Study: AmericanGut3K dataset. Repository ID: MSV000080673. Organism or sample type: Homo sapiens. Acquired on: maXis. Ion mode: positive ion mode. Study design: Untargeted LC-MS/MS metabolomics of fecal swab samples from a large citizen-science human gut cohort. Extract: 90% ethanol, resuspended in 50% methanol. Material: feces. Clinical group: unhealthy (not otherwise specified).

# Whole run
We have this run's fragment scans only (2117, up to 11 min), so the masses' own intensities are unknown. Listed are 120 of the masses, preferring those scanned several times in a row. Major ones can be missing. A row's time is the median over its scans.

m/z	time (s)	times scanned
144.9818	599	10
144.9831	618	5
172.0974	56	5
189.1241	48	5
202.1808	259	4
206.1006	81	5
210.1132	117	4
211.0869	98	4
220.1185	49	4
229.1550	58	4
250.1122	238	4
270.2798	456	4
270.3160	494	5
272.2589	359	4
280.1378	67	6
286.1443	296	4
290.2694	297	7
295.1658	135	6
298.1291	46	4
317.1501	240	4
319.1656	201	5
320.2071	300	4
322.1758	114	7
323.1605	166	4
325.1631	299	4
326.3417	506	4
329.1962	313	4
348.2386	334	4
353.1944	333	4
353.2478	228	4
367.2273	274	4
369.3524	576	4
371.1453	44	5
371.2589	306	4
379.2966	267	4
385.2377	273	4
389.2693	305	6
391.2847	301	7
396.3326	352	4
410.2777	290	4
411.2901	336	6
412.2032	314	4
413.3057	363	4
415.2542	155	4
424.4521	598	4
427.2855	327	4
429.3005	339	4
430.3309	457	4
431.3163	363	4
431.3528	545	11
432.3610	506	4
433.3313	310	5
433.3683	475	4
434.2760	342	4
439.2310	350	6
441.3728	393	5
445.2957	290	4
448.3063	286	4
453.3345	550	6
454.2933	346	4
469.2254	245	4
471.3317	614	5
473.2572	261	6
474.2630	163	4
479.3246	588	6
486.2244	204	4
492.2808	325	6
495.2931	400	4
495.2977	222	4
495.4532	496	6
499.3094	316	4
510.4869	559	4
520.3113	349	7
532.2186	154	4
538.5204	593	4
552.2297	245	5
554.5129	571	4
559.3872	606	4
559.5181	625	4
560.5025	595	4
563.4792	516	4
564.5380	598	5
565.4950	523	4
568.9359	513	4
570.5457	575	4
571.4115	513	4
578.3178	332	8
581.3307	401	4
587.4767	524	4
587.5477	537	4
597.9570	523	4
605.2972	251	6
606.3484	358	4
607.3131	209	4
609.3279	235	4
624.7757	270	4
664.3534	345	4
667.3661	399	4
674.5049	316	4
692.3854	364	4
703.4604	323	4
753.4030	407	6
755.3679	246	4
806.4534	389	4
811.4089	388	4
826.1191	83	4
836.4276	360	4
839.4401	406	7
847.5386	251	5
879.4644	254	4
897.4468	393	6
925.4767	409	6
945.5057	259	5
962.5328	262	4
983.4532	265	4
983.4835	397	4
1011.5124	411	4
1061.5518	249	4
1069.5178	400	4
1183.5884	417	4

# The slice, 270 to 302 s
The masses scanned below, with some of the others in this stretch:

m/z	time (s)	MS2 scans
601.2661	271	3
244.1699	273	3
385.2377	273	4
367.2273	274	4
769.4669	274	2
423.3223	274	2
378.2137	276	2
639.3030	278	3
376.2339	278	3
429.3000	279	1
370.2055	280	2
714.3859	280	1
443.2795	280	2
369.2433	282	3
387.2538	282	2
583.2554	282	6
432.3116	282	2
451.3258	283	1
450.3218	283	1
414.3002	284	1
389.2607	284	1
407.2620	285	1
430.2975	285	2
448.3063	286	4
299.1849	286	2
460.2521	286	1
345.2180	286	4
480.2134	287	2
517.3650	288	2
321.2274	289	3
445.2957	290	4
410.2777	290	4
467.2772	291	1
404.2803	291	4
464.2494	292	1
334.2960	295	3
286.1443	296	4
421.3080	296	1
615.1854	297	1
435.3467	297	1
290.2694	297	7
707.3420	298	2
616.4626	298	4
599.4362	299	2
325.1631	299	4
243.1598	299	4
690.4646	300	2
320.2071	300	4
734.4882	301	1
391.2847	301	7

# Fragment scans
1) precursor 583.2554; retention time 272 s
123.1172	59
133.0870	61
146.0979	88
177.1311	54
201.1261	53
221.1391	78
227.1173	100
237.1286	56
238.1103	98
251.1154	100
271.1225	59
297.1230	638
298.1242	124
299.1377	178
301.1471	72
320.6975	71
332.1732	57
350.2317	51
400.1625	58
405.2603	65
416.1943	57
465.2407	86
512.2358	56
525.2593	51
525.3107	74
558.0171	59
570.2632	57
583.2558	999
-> Ion C33H35N4O6+, likely [M+H]+ of C33H34N4O6; structure open. (p = 0.80).
Assigned peaks: m/z 123.1172 C9H15+ | m/z 201.1261 C14H17O+ | m/z 227.1173 C14H15N2O+ | m/z 238.1103 C15H14N2O+• | m/z 251.1154 C13H17NO4+• | m/z 271.1225 C19H15N2+ | m/z 297.1230 C17H17N2O3+ | m/z 299.1377 C17H19N2O3+ | m/z 301.1471 C21H19NO+• | m/z 332.1732 C21H22N3O+ | m/z 416.1943 C25H26N3O3+ loss of C8H9NO3 | m/z 583.2558 precursor

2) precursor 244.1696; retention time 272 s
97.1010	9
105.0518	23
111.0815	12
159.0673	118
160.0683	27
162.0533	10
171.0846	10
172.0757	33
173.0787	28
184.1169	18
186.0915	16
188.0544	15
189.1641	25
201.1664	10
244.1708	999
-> Ion C16H22NO+, likely [M+H]+ of C16H21NO; structure open. This scan alone may not settle the call. (p = 0.87).
Assigned peaks: m/z 97.1010 C7H13+ loss of C9H9NO | m/z 159.0673 C10H9NO+• | m/z 172.0757 C11H10NO+ loss of C5H12 | m/z 186.0915 C12H12NO+ loss of C4H10 | m/z 189.1641 C14H21+ loss of C2HNO | m/z 244.1708 precursor
Chance of each structure for C16H21NO [M+H]+: 0.25 HHQ, CCCCCCCc1cc(=O)c2ccccc2[nH]1 | 0.18 2-(5-methylhexyl)-1H-quinolin-4-one, CC(C)CCCCc1cc(=O)c2ccccc2[nH]1 | 0.57 other

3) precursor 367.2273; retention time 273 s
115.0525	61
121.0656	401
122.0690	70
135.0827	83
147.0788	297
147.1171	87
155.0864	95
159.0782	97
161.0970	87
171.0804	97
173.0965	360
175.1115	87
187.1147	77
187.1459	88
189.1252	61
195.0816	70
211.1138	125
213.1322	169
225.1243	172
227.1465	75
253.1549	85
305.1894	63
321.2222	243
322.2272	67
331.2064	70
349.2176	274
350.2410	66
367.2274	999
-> The ion is C24H31O3+. This scan alone may not settle the call.

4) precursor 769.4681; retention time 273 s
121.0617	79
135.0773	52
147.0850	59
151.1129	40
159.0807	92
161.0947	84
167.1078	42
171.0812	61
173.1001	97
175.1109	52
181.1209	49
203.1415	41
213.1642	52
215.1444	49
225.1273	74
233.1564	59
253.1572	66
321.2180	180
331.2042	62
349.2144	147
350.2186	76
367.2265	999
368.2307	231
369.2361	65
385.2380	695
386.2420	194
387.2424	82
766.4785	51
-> Best ion formula, uncertain: C48H65O8+. (p = 0.82).
Assigned peaks: m/z 159.0807 C11H11O+ | m/z 161.0947 C11H13O+ | m/z 171.0812 C12H11O+ | m/z 175.1109 C12H15O+ | m/z 181.1209 C11H17O2+ | m/z 203.1415 C14H19O+ | m/z 213.1642 C16H21+ | m/z 225.1273 C16H17O+ | m/z 253.1572 C18H21O+ | m/z 331.2042 C24H27O+ | m/z 349.2144 C24H29O2+ | m/z 367.2265 C24H31O3+ | m/z 385.2380 C24H33O4+

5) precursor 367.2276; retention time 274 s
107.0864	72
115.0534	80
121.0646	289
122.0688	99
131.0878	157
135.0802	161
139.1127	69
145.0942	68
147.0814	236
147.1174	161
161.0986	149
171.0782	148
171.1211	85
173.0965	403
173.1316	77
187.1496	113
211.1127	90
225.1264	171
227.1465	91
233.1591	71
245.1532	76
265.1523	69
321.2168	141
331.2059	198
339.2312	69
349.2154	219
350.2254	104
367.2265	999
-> The ion is C24H31O3+.

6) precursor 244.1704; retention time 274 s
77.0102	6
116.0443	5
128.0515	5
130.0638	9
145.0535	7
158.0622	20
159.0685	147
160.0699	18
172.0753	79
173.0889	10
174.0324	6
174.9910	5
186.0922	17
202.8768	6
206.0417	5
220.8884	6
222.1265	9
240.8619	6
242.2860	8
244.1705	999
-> Ion C16H22NO+, likely [M+H]+ of C16H21NO; structure open. This scan alone may not settle the call. (p = 0.87).
Assigned peaks: m/z 130.0638 C9H8N+ loss of C7H14O | m/z 159.0685 C10H9NO+• | m/z 172.0753 C11H10NO+ loss of C5H12 | m/z 244.1705 precursor
Chance of each structure for C16H21NO [M+H]+: 0.25 HHQ, CCCCCCCc1cc(=O)c2ccccc2[nH]1 | 0.18 2-(5-methylhexyl)-1H-quinolin-4-one, CC(C)CCCCc1cc(=O)c2ccccc2[nH]1 | 0.57 other

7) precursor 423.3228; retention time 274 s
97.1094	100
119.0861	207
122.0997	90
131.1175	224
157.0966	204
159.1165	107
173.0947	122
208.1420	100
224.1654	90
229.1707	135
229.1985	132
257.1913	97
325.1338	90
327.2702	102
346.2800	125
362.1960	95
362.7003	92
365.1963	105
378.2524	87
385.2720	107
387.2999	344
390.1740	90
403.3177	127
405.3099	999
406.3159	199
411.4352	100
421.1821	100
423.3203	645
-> Best ion formula, uncertain: C24H43N2O4+. (p = 0.59).
Assigned peaks: m/z 119.0861 C9H11+ | m/z 131.1175 C6H15N2O+ | m/z 157.0966 C7H13N2O2+ | m/z 159.1165 C12H15+ | m/z 173.0947 C12H13O+ | m/z 224.1654 C13H22NO2+ loss of C11H21NO2 | m/z 229.1707 C15H21N2+ | m/z 387.2999 C24H39N2O2+ loss of 2 H2O | m/z 405.3099 C24H41N2O3+ loss of H2O | m/z 423.3203 precursor

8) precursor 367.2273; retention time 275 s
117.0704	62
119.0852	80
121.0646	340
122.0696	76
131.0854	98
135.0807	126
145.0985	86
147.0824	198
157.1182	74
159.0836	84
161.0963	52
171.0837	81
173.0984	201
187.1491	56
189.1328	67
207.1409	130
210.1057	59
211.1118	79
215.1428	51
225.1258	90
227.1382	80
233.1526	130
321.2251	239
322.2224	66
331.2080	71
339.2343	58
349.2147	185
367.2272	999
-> The ion is C24H31O3+. This scan alone may not settle the call.

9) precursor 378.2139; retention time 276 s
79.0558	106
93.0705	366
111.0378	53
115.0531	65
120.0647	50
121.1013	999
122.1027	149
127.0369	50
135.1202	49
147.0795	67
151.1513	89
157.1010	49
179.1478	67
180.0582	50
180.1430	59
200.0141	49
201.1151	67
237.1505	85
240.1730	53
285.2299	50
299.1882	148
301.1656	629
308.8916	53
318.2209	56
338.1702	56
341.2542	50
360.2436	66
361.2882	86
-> Ion C17H32NO8+, likely [M+NH4]+ of C17H28O8; structure open. This scan alone may not settle the call. (p = 0.90).
Assigned peaks: m/z 93.0705 C7H9+ | m/z 115.0531 C9H7+ | m/z 121.1013 C9H13+ | m/z 147.0795 C10H11O+ | m/z 157.1010 C12H13+ | m/z 301.1656 C15H25O6+ loss of C2H7NO2
Chance of each structure for C17H28O8 [M+NH4]+: 0.13 [5-acetyloxy-3,3-bis(2-acetyloxyethyl)pentyl] acetate, CC(=O)OCCC(CCOC(C)=O)(CCOC(C)=O)CCOC(C)=O | 0.10 4,6,8-triacetyloxynonan-2-yl acetate, CC(=O)OC(C)CC(CC(CC(C)OC(C)=O)OC(C)=O)OC(C)=O | 0.05 [(2R,3R,4R,5S)-3,4,5-triacetyloxynonan-2-yl] acetate, CCCCC(OC(C)=O)C(OC(C)=O)C(OC(C)=O)C(C)OC(C)=O | 0.72 other

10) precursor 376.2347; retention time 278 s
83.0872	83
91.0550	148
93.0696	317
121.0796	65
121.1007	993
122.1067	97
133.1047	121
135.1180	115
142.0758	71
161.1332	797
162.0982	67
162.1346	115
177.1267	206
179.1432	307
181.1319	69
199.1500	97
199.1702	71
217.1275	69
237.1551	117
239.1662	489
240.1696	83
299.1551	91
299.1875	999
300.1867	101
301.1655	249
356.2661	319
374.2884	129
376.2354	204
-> The ion is C18H34NO7+. This scan alone may not settle the call. (p = 0.94).
Assigned peaks: m/z 91.0550 C7H7+ | m/z 93.0696 C7H9+ | m/z 121.1007 C9H13+ | m/z 177.1267 C12H17O+ | m/z 179.1432 C12H19O+ loss of C6H15NO6 | m/z 239.1662 C17H21N+• | m/z 301.1655 C15H25O6+ loss of C3H9NO | m/z 376.2354 precursor

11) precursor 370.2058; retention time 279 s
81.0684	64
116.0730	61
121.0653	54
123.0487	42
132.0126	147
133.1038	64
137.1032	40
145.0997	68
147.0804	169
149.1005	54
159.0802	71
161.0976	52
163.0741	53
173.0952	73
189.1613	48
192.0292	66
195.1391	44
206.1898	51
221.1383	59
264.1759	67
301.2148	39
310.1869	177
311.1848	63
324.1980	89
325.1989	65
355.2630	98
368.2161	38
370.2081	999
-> Low-mass fragments fit 121.0653 C8H9O+.

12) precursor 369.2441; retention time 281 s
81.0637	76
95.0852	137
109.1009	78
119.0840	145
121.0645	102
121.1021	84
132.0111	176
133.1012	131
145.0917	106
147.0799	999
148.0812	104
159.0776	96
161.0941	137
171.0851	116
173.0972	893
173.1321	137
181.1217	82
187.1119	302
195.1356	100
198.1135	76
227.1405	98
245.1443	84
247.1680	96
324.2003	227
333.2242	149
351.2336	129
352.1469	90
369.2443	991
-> The ion is C24H33O3+. This scan alone may not settle the call.

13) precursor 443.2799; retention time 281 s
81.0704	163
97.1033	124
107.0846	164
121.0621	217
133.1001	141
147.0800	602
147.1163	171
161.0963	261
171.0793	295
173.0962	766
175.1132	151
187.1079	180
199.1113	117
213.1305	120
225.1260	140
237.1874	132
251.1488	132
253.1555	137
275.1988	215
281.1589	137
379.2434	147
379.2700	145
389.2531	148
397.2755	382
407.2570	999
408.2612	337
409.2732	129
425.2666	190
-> Ion C27H39O5+, likely [M+H]+ of C27H38O5; structure open. (p = 0.72). Likely class: Steroids and steroid derivatives.
Assigned peaks: m/z 81.0704 C6H9+ | m/z 107.0846 C8H11+ | m/z 147.0800 C10H11O+ | m/z 147.1163 C11H15+ | m/z 161.0963 C11H13O+ | m/z 171.0793 C12H11O+ | m/z 173.0962 C12H13O+ | m/z 199.1113 C14H15O+ | m/z 225.1260 C16H17O+ | m/z 275.1988 C18H27O2+ loss of C9H12O3 | m/z 397.2755 C26H37O3+ loss of CH2O2 | m/z 407.2570 C27H35O3+ loss of 2 H2O | m/z 425.2666 C27H37O4+ loss of H2O
Chance of each structure for C27H38O5 [M+H]+: 0.13 CC(CCCC(C)C1CCC2C3CCC4=CC(=O)C=CC4(C)C3CCC12C(=O)O)C(=O)O (in silico) | 0.87 other

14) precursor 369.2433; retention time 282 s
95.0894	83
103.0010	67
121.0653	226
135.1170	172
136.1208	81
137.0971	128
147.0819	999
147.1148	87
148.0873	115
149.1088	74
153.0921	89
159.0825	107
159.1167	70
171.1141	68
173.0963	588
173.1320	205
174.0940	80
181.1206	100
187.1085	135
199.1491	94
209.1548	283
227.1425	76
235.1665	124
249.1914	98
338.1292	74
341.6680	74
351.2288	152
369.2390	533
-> The ion is C24H33O3+. This scan alone may not settle the call.

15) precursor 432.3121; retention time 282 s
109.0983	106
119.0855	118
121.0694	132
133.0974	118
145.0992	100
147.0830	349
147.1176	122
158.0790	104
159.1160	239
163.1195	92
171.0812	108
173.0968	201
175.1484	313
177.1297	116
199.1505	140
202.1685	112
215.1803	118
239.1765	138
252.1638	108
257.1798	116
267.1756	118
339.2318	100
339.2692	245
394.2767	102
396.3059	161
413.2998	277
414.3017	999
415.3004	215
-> Best ion formula, uncertain: C26H42NO4+.

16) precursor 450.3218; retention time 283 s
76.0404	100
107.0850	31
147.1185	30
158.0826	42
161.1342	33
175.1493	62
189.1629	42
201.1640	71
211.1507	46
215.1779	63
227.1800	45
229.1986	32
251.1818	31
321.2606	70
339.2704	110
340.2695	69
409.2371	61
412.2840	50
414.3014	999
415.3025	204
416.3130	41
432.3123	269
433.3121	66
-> [M+H]+ of C26H43NO5; best candidate, uncertain: glycodeoxycholic acid, CC(CCC(=O)NCC(=O)O)C1CCC2C3CCC4CC(O)CCC4(C)C3CC(O)C12C. This scan alone may not settle the call. (p = 0.54).
Assigned peaks: m/z 189.1629 C14H21+ | m/z 201.1640 C15H21+ | m/z 215.1779 C16H23+ | m/z 227.1800 C17H23+ | m/z 414.3014 C26H40NO3+ loss of 2 H2O | m/z 432.3123 C26H42NO4+ loss of H2O
Chance of each structure for C26H43NO5 [M+H]+: 0.54 glycodeoxycholic acid, CC(CCC(=O)NCC(=O)O)C1CCC2C3CCC4CC(O)CCC4(C)C3CC(O)C12C | 0.04 Glycohyodeoxycholic acid, CC(CCC(=O)NCC(=O)O)C1CCC2C3CC(O)C4CC(O)CCC4(C)C3CCC12C | 0.42 other

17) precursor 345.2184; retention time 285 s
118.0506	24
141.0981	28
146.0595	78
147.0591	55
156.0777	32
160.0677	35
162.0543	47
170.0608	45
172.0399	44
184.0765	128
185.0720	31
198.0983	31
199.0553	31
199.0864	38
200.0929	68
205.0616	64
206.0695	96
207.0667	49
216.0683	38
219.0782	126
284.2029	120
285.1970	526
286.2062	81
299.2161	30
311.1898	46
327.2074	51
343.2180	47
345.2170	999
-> Ion C20H29N2O3+, likely [M+H]+ of C20H28N2O3; structure open. This scan alone may not settle the call. (p = 0.77).
Assigned peaks: m/z 118.0506 C4H8NO3+ | m/z 146.0595 C9H8NO+ loss of C11H21NO2 | m/z 162.0543 C9H8NO2+ loss of C11H21NO | m/z 172.0399 C10H6NO2+ loss of C10H23NO | m/z 184.0765 C12H10NO+ loss of C8H19NO2 | m/z 199.0864 C12H11N2O+ loss of C8H18O2 | m/z 200.0929 C12H12N2O+• | m/z 205.0616 C10H9N2O3+ loss of C10H20 | m/z 285.1970 C18H25N2O+ loss of C2H4O2 | m/z 327.2074 C20H27N2O2+ loss of H2O | m/z 345.2170 precursor

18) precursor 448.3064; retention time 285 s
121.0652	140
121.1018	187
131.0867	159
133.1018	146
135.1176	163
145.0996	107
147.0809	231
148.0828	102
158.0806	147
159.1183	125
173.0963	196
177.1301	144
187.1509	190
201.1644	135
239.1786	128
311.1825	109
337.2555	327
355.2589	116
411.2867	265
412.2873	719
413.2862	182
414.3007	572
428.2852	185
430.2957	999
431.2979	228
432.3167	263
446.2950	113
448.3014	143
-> The ion is C26H42NO5+. This scan alone may not settle the call.

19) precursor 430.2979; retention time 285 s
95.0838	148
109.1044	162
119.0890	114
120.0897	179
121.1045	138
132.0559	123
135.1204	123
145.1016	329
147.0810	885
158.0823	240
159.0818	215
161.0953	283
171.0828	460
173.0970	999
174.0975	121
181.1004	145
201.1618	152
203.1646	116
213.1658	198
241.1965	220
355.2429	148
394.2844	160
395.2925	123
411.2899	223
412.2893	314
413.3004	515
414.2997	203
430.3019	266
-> Best ion formula, uncertain: C26H40NO4+. This scan alone may not settle the call.

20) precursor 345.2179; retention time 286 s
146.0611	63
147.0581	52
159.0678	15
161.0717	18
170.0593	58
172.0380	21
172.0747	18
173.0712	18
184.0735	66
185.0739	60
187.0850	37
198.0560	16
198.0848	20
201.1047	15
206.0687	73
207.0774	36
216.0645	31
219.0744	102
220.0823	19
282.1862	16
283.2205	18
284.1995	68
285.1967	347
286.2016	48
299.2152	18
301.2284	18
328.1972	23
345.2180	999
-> Ion C20H29N2O3+, likely [M+H]+ of C20H28N2O3; structure open. (p = 0.83).
Assigned peaks: m/z 170.0593 C11H8NO+ loss of C9H21NO2 | m/z 172.0380 C10H6NO2+ loss of C10H23NO | m/z 172.0747 C11H10NO+ loss of C9H19NO2 | m/z 173.0712 C10H9N2O+ loss of C10H20O2 | m/z 187.0850 C11H11N2O+ loss of C9H18O2 | m/z 206.0687 C10H10N2O3+• | m/z 216.0645 C12H10NO3+ loss of C8H19N | m/z 282.1862 C19H24NO+ loss of CH5NO2 | m/z 284.1995 C19H26NO+ loss of CH3NO2 | m/z 285.1967 C18H25N2O+ loss of C2H4O2 | m/z 301.2284 C19H29N2O+ loss of CO2 | m/z 345.2180 precursor

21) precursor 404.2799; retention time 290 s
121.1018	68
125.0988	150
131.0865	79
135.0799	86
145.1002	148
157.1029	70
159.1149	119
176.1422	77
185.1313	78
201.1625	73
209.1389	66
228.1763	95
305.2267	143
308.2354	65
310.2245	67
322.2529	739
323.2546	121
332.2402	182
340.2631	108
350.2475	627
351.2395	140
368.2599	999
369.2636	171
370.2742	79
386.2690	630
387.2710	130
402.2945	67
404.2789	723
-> The ion is C24H38NO4+. (p = 1.00). Likely class: Steroids and steroid derivatives.
Assigned peaks: m/z 121.1018 C9H13+ | m/z 135.0799 C9H11O+ | m/z 145.1002 C11H13+ | m/z 176.1422 C12H18N+ | m/z 185.1313 C14H17+ | m/z 201.1625 C15H21+ | m/z 305.2267 C23H29+ | m/z 308.2354 C22H30N+ | m/z 322.2529 C23H32N+ | m/z 340.2631 C23H34NO+ loss of CH2O2 + H2O | m/z 350.2475 C24H32NO+ loss of 3 H2O | m/z 351.2395 C20H33NO4+• | m/z 368.2599 C24H34NO2+ loss of 2 H2O | m/z 386.2690 C24H36NO3+ loss of H2O | m/z 404.2789 precursor

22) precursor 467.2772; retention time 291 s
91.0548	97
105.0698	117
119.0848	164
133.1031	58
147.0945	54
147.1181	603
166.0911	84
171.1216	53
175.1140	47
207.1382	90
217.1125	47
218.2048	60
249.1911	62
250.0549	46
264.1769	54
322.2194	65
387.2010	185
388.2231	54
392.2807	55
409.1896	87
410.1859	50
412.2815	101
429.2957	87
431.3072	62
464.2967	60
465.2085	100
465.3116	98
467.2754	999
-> The ion is C27H40NaO5+. This ion alone may not settle the call.

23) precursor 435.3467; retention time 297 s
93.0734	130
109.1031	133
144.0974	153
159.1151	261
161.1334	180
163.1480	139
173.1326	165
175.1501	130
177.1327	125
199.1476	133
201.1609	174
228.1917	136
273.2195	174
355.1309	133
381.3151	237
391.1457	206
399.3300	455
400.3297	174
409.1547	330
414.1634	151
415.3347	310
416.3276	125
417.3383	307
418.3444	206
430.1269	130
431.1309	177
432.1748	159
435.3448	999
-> Best ion formula, uncertain: C27H47O4+.

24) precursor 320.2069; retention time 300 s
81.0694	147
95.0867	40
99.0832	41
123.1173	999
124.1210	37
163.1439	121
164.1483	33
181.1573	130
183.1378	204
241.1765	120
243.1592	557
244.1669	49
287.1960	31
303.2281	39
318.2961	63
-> Ion C15H30NO6+, likely [M+NH4]+ of C15H26O6; structure open. (p = 0.97).
Assigned peaks: m/z 81.0694 C6H9+ | m/z 123.1173 C9H15+ loss of C6H15NO6 | m/z 181.1573 C12H21O+ loss of C3H9NO5 | m/z 183.1378 C11H19O2+ loss of C4H11NO4 | m/z 243.1592 C13H23O4+ loss of C2H7NO2

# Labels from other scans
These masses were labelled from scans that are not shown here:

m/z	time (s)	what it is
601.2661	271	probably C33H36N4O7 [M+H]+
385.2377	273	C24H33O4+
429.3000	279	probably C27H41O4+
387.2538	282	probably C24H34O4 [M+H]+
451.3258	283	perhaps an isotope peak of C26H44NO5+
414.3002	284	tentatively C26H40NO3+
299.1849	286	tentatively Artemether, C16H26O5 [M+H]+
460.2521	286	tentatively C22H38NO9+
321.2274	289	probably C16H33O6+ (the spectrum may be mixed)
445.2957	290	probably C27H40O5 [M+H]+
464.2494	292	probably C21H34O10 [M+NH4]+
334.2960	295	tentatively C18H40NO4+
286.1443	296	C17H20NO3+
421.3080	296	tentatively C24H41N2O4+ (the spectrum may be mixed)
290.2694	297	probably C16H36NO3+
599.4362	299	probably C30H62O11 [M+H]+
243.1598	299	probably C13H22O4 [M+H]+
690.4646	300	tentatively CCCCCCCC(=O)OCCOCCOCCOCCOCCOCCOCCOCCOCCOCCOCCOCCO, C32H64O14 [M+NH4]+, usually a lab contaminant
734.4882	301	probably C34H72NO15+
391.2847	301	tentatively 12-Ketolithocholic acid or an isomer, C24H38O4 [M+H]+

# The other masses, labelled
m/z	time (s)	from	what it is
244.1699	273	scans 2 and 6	probably C16H21NO [M+H]+
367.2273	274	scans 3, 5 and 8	probably C24H31O3+
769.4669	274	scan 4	tentatively C48H65O8+
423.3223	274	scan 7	tentatively C24H43N2O4+
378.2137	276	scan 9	probably C17H28O8 [M+NH4]+
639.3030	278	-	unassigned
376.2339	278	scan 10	probably C18H34NO7+
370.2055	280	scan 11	unassigned
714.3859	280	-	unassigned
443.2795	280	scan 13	probably C27H38O5 [M+H]+
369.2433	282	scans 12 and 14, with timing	probably [M+H-H2O]+ of the molecule that gives 387.2538 (C24H34O4)
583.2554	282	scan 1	probably C33H34N4O6 [M+H]+
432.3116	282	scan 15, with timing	probably [M+H-H2O]+ of the molecule that gives 450.3218 (tentatively glycodeoxycholic acid)
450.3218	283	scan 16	tentatively glycodeoxycholic acid, C26H43NO5 [M+H]+
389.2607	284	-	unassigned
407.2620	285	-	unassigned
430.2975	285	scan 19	tentatively C26H40NO4+
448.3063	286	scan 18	probably C26H42NO5+
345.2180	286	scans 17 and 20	probably C20H28N2O3 [M+H]+
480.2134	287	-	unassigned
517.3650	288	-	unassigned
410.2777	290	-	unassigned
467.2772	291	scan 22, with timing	probably [M+Na]+ of the molecule that gives 445.2957 (C27H40O5)
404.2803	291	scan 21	C24H38NO4+
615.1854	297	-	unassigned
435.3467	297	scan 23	tentatively C27H47O4+
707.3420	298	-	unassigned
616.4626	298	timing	probably [M+NH4]+ of the molecule that gives 599.4362 (C30H62O11)
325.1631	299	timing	probably [M+Na]+ of the molecule that gives 320.2071 (C15H26O6)
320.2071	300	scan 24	probably C15H26O6 [M+NH4]+

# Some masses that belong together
- At 282 s, 2 masses probably come from one molecule, C24H34O4: 387.2538 [M+H]+ and 369.2433 [M+H-H2O]+.
- At 283 s, 2 masses probably come from one molecule, tentatively glycodeoxycholic acid (C26H43NO5): 450.3218 [M+H]+ and 432.3116 [M+H-H2O]+.
- At 290 s, 2 masses probably come from one molecule, C27H40O5: 445.2957 [M+H]+ and 467.2772 [M+Na]+.
- At 299 s, 2 masses probably come from one molecule, C30H62O11: 599.4362 [M+H]+ and 616.4626 [M+NH4]+.
- At 300 s, 2 masses probably come from one molecule, C15H26O6: 320.2071 [M+NH4]+ and 325.1631 [M+Na]+.